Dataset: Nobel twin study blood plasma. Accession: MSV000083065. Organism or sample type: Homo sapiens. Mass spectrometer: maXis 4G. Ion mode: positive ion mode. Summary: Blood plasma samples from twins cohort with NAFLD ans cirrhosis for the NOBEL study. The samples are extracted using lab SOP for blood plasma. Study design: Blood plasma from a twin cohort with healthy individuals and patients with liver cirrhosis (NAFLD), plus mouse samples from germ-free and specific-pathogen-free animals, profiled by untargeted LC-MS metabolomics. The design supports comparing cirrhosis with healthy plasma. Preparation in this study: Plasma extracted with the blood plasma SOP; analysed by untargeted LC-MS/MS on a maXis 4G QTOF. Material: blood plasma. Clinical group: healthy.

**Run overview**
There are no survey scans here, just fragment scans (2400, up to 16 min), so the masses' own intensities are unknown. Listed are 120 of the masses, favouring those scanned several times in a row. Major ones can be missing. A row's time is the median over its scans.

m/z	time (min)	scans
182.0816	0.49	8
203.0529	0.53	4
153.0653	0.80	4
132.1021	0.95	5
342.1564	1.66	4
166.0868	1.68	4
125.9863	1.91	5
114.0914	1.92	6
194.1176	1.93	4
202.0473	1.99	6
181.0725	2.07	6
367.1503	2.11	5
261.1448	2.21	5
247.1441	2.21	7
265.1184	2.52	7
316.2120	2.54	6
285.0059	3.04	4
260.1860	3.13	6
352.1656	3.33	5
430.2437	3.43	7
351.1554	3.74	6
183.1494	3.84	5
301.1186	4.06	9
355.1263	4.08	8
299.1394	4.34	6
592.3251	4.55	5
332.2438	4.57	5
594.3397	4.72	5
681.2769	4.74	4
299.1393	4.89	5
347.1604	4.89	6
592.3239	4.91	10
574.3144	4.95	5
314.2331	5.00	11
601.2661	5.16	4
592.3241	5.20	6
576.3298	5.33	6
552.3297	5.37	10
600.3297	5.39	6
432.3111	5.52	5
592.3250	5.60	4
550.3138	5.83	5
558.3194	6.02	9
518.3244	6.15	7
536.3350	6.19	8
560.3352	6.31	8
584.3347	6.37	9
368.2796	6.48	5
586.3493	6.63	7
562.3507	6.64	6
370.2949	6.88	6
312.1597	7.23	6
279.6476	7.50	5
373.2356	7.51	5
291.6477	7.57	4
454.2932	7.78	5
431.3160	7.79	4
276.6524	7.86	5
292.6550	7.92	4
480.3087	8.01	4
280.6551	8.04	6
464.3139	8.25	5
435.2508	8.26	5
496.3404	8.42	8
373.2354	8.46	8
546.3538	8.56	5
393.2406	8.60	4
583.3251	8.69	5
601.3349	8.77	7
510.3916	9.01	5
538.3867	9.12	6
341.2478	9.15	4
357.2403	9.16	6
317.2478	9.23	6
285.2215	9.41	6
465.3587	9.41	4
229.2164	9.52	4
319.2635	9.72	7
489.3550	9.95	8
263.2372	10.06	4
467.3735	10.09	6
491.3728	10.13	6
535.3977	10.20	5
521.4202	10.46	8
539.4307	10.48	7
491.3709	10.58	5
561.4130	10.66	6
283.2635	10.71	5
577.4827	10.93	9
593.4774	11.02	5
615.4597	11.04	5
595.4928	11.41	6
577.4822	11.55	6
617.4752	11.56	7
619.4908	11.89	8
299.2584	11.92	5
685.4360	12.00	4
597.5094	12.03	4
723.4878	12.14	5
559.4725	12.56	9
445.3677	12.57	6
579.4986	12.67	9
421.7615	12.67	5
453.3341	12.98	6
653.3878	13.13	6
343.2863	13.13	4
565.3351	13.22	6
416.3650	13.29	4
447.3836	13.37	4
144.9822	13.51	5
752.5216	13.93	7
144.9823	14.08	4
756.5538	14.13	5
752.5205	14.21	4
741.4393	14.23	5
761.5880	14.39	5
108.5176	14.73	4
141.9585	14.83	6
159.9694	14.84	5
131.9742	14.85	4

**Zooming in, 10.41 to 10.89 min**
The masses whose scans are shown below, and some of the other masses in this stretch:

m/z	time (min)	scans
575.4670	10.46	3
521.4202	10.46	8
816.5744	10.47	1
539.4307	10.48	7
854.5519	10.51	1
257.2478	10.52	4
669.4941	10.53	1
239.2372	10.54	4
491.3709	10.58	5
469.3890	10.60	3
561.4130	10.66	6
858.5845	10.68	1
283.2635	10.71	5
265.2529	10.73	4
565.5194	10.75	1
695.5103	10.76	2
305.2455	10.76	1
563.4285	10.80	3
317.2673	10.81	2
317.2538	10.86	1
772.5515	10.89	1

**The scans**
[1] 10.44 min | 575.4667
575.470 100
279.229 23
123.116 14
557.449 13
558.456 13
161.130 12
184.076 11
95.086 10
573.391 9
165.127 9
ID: Small ions: 165.127 C11H17O+, 95.086 C7H11+. Formula: undetermined. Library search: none.

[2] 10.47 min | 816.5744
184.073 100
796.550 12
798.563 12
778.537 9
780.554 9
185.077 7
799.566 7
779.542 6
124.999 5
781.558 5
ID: Likely formula C44H82NO10P ([M+H]+, ion C44H83NO10P+).
Structure candidates for C44H82NO10P [M+H]+, most likely first: CCCCCCCCCCCCCCC=COC(COC(=O)CCCCCCC1C(=O)CC(O)C1C=CC(O)CCCCC)COP(=O)([O-])OCC[N+](C)(C)C: 0.06 | CCCCCCCCCCCCCCC=COCC(COP(=O)([O-])OCC[N+](C)(C)C)OC(=O)CCCCCCC1C(O)CC(=O)C1C=CC(O)CCCCC: 0.04 | something else: 0.90
Peak formulas, by exact mass: 124.999 = C2H6O4P+ | 780.554 = C44H79NO8P+ | 798.563 = C44H81NO9P+

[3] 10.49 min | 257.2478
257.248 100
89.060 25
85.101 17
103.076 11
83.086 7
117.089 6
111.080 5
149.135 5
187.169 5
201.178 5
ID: Composition C16H33O2+; not identified further.
Structure candidates for C16H32O2 [M+H]+, most likely first: Methyl pentadecanoate, CCCCCCCCCCCCCCC(=O)OC: 0.25 | Ethyl myristate, CCCCCCCCCCCCCC(=O)OCC: 0.03 | something else: 0.72
Peak formulas, by exact mass: 83.086 = C6H11+ | 85.101 = C6H13+ | 103.076 = C5H11O2+ | 111.080 = C7H11O+ | 187.169 = C11H23O2+ | 257.248 = C16H33O2+ precursor

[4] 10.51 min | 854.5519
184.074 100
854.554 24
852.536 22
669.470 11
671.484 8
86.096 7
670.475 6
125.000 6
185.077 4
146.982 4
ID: Best ion formula, uncertain: C46H81NO11P+.
Peak formulas, by exact mass: 86.096 = C5H12N+ | 125.000 = C2H6O4P+ | 669.470 = C34H70O10P+ | 671.484 = C34H72O10P+ | 854.554 = C46H81NO11P+ precursor

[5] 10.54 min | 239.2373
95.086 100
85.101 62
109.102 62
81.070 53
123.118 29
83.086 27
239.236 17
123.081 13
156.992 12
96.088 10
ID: Composition C16H31O+; not identified further.
Peak formulas, by exact mass: 81.070 = C6H9+ | 83.086 = C6H11+ | 85.101 = C6H13+ | 95.086 = C7H11+ | 109.102 = C8H13+ | 239.236 = C16H31O+ precursor

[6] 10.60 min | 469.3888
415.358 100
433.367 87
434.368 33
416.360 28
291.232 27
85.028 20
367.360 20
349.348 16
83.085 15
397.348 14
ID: Best ion formula, uncertain: C28H53O5+.
Peak formulas, by exact mass: 83.085 = C6H11+ | 85.028 = C4H5O2+ | 397.348 = C28H45O+ | 415.358 = C28H47O2+ | 433.367 = C28H49O3+

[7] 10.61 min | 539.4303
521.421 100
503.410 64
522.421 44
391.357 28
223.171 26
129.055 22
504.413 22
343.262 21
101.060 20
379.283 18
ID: Best ion formula, uncertain: C32H59O6+.
Structure candidates for C32H58O6 [M+H]+, most likely first: 13,20-dioxodotriacontanedioic acid, O=C(O)CCCCCCCCCCCC(=O)CCCCCCC(=O)CCCCCCCCCCCC(=O)O: 0.10 | something else: 0.90
Peak formulas, by exact mass: 101.060 = C5H9O2+ | 129.055 = C6H9O3+ | 379.283 = C23H39O4+ | 391.357 = C26H47O2+ | 503.410 = C32H55O4+ | 521.421 = C32H57O5+

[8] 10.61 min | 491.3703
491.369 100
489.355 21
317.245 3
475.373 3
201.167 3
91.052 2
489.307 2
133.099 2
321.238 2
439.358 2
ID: Best ion formula, uncertain: C28H52NaO5+. This scan alone may not settle the call.

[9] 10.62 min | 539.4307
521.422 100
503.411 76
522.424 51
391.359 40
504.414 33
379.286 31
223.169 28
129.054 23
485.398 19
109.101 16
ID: Likely formula C32H58O6 ([M+H]+, ion C32H59O6+).
Peak formulas, by exact mass: 109.101 = C8H13+ | 129.054 = C6H9O3+ | 223.169 = C14H23O2+ | 391.359 = C26H47O2+ | 485.398 = C32H53O3+ | 503.411 = C32H55O4+ | 521.422 = C32H57O5+

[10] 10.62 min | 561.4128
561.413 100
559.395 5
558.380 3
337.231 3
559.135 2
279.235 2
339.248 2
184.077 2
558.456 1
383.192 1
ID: Best ion formula, uncertain: C32H58NaO6+. This ion alone may not settle the call.

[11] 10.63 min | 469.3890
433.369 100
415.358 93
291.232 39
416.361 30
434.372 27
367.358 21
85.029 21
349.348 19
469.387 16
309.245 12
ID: Best ion formula, uncertain: C28H53O5+.
Peak formulas, by exact mass: 85.029 = C4H5O2+ | 349.348 = C24H45O+ | 367.358 = C24H47O2+ | 415.358 = C28H47O2+ | 433.369 = C28H49O3+ | 469.387 = C28H53O5+ precursor

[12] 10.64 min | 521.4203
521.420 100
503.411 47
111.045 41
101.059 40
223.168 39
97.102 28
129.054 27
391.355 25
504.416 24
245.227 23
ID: Appears at about the same time as scan 9, and together they fit one molecule, C32H58O6, as [M+H]+ there and [M+H-H2O]+ here. That would make the ion C32H57O5+.
Peak formulas, by exact mass: 97.102 = C7H13+ | 101.059 = C5H9O2+ | 111.045 = C6H7O2+ | 245.227 = C18H29+ | 503.411 = C32H55O4+ | 521.420 = C32H57O5+ precursor

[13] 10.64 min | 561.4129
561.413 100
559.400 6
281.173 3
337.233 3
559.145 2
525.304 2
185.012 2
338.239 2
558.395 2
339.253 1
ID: Best ion formula, uncertain: C32H58NaO6+. This ion alone may not settle the call.

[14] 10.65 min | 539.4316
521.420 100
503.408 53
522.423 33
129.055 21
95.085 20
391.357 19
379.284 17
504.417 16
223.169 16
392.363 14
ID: Best ion formula, uncertain: C32H59O6+. This scan alone may not settle the call.
Peak formulas, by exact mass: 95.085 = C7H11+ | 129.055 = C6H9O3+ | 223.169 = C14H23O2+ | 379.284 = C23H39O4+ | 391.357 = C26H47O2+ | 503.408 = C32H55O4+ | 504.417 = C32H56O4+• | 521.420 = C32H57O5+

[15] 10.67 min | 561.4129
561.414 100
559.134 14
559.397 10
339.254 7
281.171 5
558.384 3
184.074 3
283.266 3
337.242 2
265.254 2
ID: Best ion formula, uncertain: C32H58NaO6+. This ion alone may not settle the call.

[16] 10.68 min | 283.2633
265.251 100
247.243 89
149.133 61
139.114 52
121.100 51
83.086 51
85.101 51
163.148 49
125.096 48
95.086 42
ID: Composition C18H35O2+; not identified further. This scan alone may not settle the call.

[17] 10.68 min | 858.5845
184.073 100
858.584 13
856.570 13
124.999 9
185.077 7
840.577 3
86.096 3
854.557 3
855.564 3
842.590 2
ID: Best ion formula, uncertain: C46H85NO11P+. This scan alone may not settle the call.
Peak formulas, by exact mass: 124.999 = C2H6O4P+ | 858.584 = C46H85NO11P+ precursor

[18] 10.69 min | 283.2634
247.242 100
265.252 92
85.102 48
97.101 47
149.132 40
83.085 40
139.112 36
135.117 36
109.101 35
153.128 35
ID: Composition C18H35O2+; not identified further.
Peak formulas, by exact mass: 83.085 = C6H11+ | 85.102 = C6H13+ | 97.101 = C7H13+ | 109.101 = C8H13+ | 135.117 = C10H15+ | 139.112 = C9H15O+ | 149.132 = C11H17+ | 153.128 = C10H17O+ | 247.242 = C18H31+ | 265.252 = C18H33O+

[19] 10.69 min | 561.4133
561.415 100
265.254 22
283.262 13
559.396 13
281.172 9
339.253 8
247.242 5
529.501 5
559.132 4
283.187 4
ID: Best ion formula, uncertain: C32H58NaO6+. This ion alone may not settle the call.
Peak formulas, by exact mass: 247.242 = C18H31+ | 265.254 = C18H33O+ | 281.172 = C14H26NaO4+ | 339.253 = C20H35O4+ | 561.415 = C32H58NaO6+ precursor

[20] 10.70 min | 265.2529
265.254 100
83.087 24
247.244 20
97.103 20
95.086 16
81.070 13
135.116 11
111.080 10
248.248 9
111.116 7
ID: Composition C18H33O+; not identified further. This scan alone may not settle the call.

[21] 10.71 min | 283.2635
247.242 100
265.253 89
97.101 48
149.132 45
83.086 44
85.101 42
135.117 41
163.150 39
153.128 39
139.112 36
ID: Composition C18H35O2+; not identified further.
Peak formulas, by exact mass: 83.086 = C6H11+ | 85.101 = C6H13+ | 97.101 = C7H13+ | 135.117 = C10H15+ | 139.112 = C9H15O+ | 149.132 = C11H17+ | 153.128 = C10H17O+ | 247.242 = C18H31+ | 265.253 = C18H33O+

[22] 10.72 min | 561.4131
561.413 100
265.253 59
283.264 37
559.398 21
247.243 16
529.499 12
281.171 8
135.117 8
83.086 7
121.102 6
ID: Best ion formula, uncertain: C32H58NaO6+. This ion alone may not settle the call.
Peak formulas, by exact mass: 83.086 = C6H11+ | 121.102 = C9H13+ | 135.117 = C10H15+ | 247.243 = C18H31+ | 265.253 = C18H33O+ | 283.264 = C18H35O2+ | 561.413 = C32H58NaO6+ precursor

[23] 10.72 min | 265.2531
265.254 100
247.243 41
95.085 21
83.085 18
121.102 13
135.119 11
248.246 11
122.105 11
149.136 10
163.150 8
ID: Precursor loses H2O to 247.243. Candidate ion formulas, none certain: C18H33O+, score 0.92. Assuming C18H33O+: fragments: 247.243 C18H31+, 121.102 C9H13+, 95.085 C7H11+, 83.085 C6H11+. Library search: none.

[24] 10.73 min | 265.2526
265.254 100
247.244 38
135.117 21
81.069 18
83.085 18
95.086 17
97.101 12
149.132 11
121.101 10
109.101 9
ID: Composition C18H33O+; not identified further. Likely class: Fatty Acyls.
Peak formulas, by exact mass: 81.069 = C6H9+ | 83.085 = C6H11+ | 95.086 = C7H11+ | 97.101 = C7H13+ | 109.101 = C8H13+ | 121.101 = C9H13+ | 135.117 = C10H15+ | 149.132 = C11H17+ | 265.254 = C18H33O+ precursor

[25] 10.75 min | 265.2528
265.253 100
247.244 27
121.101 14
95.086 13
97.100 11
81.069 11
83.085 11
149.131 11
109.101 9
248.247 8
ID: Composition C18H33O+; not identified further. This scan alone may not settle the call.

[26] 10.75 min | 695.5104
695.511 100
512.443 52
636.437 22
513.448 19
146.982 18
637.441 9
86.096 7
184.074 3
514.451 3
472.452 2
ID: Likely formula C37H73N2O6P ([M+Na]+, ion C37H73N2NaO6P+).
Peak formulas, by exact mass: 86.096 = C5H12N+ | 146.982 = C2H5NaO4P+ | 472.452 = C32H58NO+ | 512.443 = C32H59NNaO2+ | 636.437 = C34H64NNaO6P+ | 695.511 = C37H73N2NaO6P+ precursor

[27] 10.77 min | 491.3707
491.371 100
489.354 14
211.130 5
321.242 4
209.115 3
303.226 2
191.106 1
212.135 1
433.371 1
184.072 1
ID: Likely formula C28H52O5 ([M+Na]+, ion C28H52NaO5+).

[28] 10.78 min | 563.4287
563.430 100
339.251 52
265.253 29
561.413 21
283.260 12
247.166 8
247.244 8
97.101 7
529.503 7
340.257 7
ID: Best ion formula, uncertain: C32H60NaO6+.
Peak formulas, by exact mass: 97.101 = C7H13+ | 247.166 = C14H24NaO2+ | 265.253 = C18H33O+ | 339.251 = C18H36NaO4+ | 563.430 = C32H60NaO6+ precursor

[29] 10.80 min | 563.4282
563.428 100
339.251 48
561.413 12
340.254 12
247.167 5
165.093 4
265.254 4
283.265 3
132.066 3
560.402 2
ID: Best ion formula, uncertain: C32H60NaO6+.
Peak formulas, by exact mass: 247.167 = C14H24NaO2+ | 265.254 = C18H33O+ | 339.251 = C18H36NaO4+ | 563.428 = C32H60NaO6+ precursor

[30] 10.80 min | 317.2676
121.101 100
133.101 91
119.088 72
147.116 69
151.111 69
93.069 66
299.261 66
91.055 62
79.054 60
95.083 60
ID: Best ion formula, uncertain: C18H37O4+. This scan alone may not settle the call.

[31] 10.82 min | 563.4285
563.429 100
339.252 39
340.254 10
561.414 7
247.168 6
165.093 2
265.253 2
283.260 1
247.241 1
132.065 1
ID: Best ion formula, uncertain: C32H60NaO6+.
Peak formulas, by exact mass: 265.253 = C18H33O+ | 339.252 = C18H36NaO4+ | 563.429 = C32H60NaO6+ precursor

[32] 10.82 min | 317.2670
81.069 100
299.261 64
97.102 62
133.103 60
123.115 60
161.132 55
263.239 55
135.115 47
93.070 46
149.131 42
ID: Small ions: 93.070 C7H9+. Formula: undetermined. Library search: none.

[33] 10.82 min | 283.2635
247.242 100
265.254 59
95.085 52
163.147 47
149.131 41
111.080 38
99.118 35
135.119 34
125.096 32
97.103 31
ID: Composition C18H35O2+; not identified further.

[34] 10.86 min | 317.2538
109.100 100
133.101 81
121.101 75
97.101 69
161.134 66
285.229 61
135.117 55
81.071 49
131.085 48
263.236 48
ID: Small ions: 97.101 C7H13+. Formula: undetermined. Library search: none.

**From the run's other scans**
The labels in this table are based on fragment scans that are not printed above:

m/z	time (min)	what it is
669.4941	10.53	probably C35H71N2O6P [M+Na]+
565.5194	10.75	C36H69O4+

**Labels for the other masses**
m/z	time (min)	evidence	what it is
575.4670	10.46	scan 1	no label
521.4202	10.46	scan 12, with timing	probably [M+H-H2O]+ of the molecule that gives 539.4307 (C32H58O6)
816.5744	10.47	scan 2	probably C44H82NO10P [M+H]+
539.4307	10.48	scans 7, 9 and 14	probably C32H58O6 [M+H]+
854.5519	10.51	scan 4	tentatively C46H81NO11P+
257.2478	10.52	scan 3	C16H33O2+
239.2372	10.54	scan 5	C16H31O+
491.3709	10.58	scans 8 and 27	probably C28H52O5 [M+Na]+
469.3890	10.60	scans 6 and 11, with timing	probably [M+H]+ of the molecule that gives 491.3709 (C28H52O5)
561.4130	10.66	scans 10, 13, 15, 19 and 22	tentatively C32H58NaO6+
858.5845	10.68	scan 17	tentatively C46H85NO11P+
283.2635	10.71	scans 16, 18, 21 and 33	probably C18H35O2+
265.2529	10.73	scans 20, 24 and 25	probably C18H33O+
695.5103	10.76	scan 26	probably C37H73N2O6P [M+Na]+
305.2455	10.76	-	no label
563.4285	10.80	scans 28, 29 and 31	tentatively C32H60NaO6+
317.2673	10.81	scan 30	tentatively C18H37O4+
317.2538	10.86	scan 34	no label
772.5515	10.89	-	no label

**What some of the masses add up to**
- At 10.48 min, 2 masses probably come from one molecule, C32H58O6: 539.4307 [M+H]+ and 521.4202 [M+H-H2O]+.
- At 10.58 min, 2 masses probably come from one molecule, C28H52O5: 491.3709 [M+Na]+ and 469.3890 [M+H]+.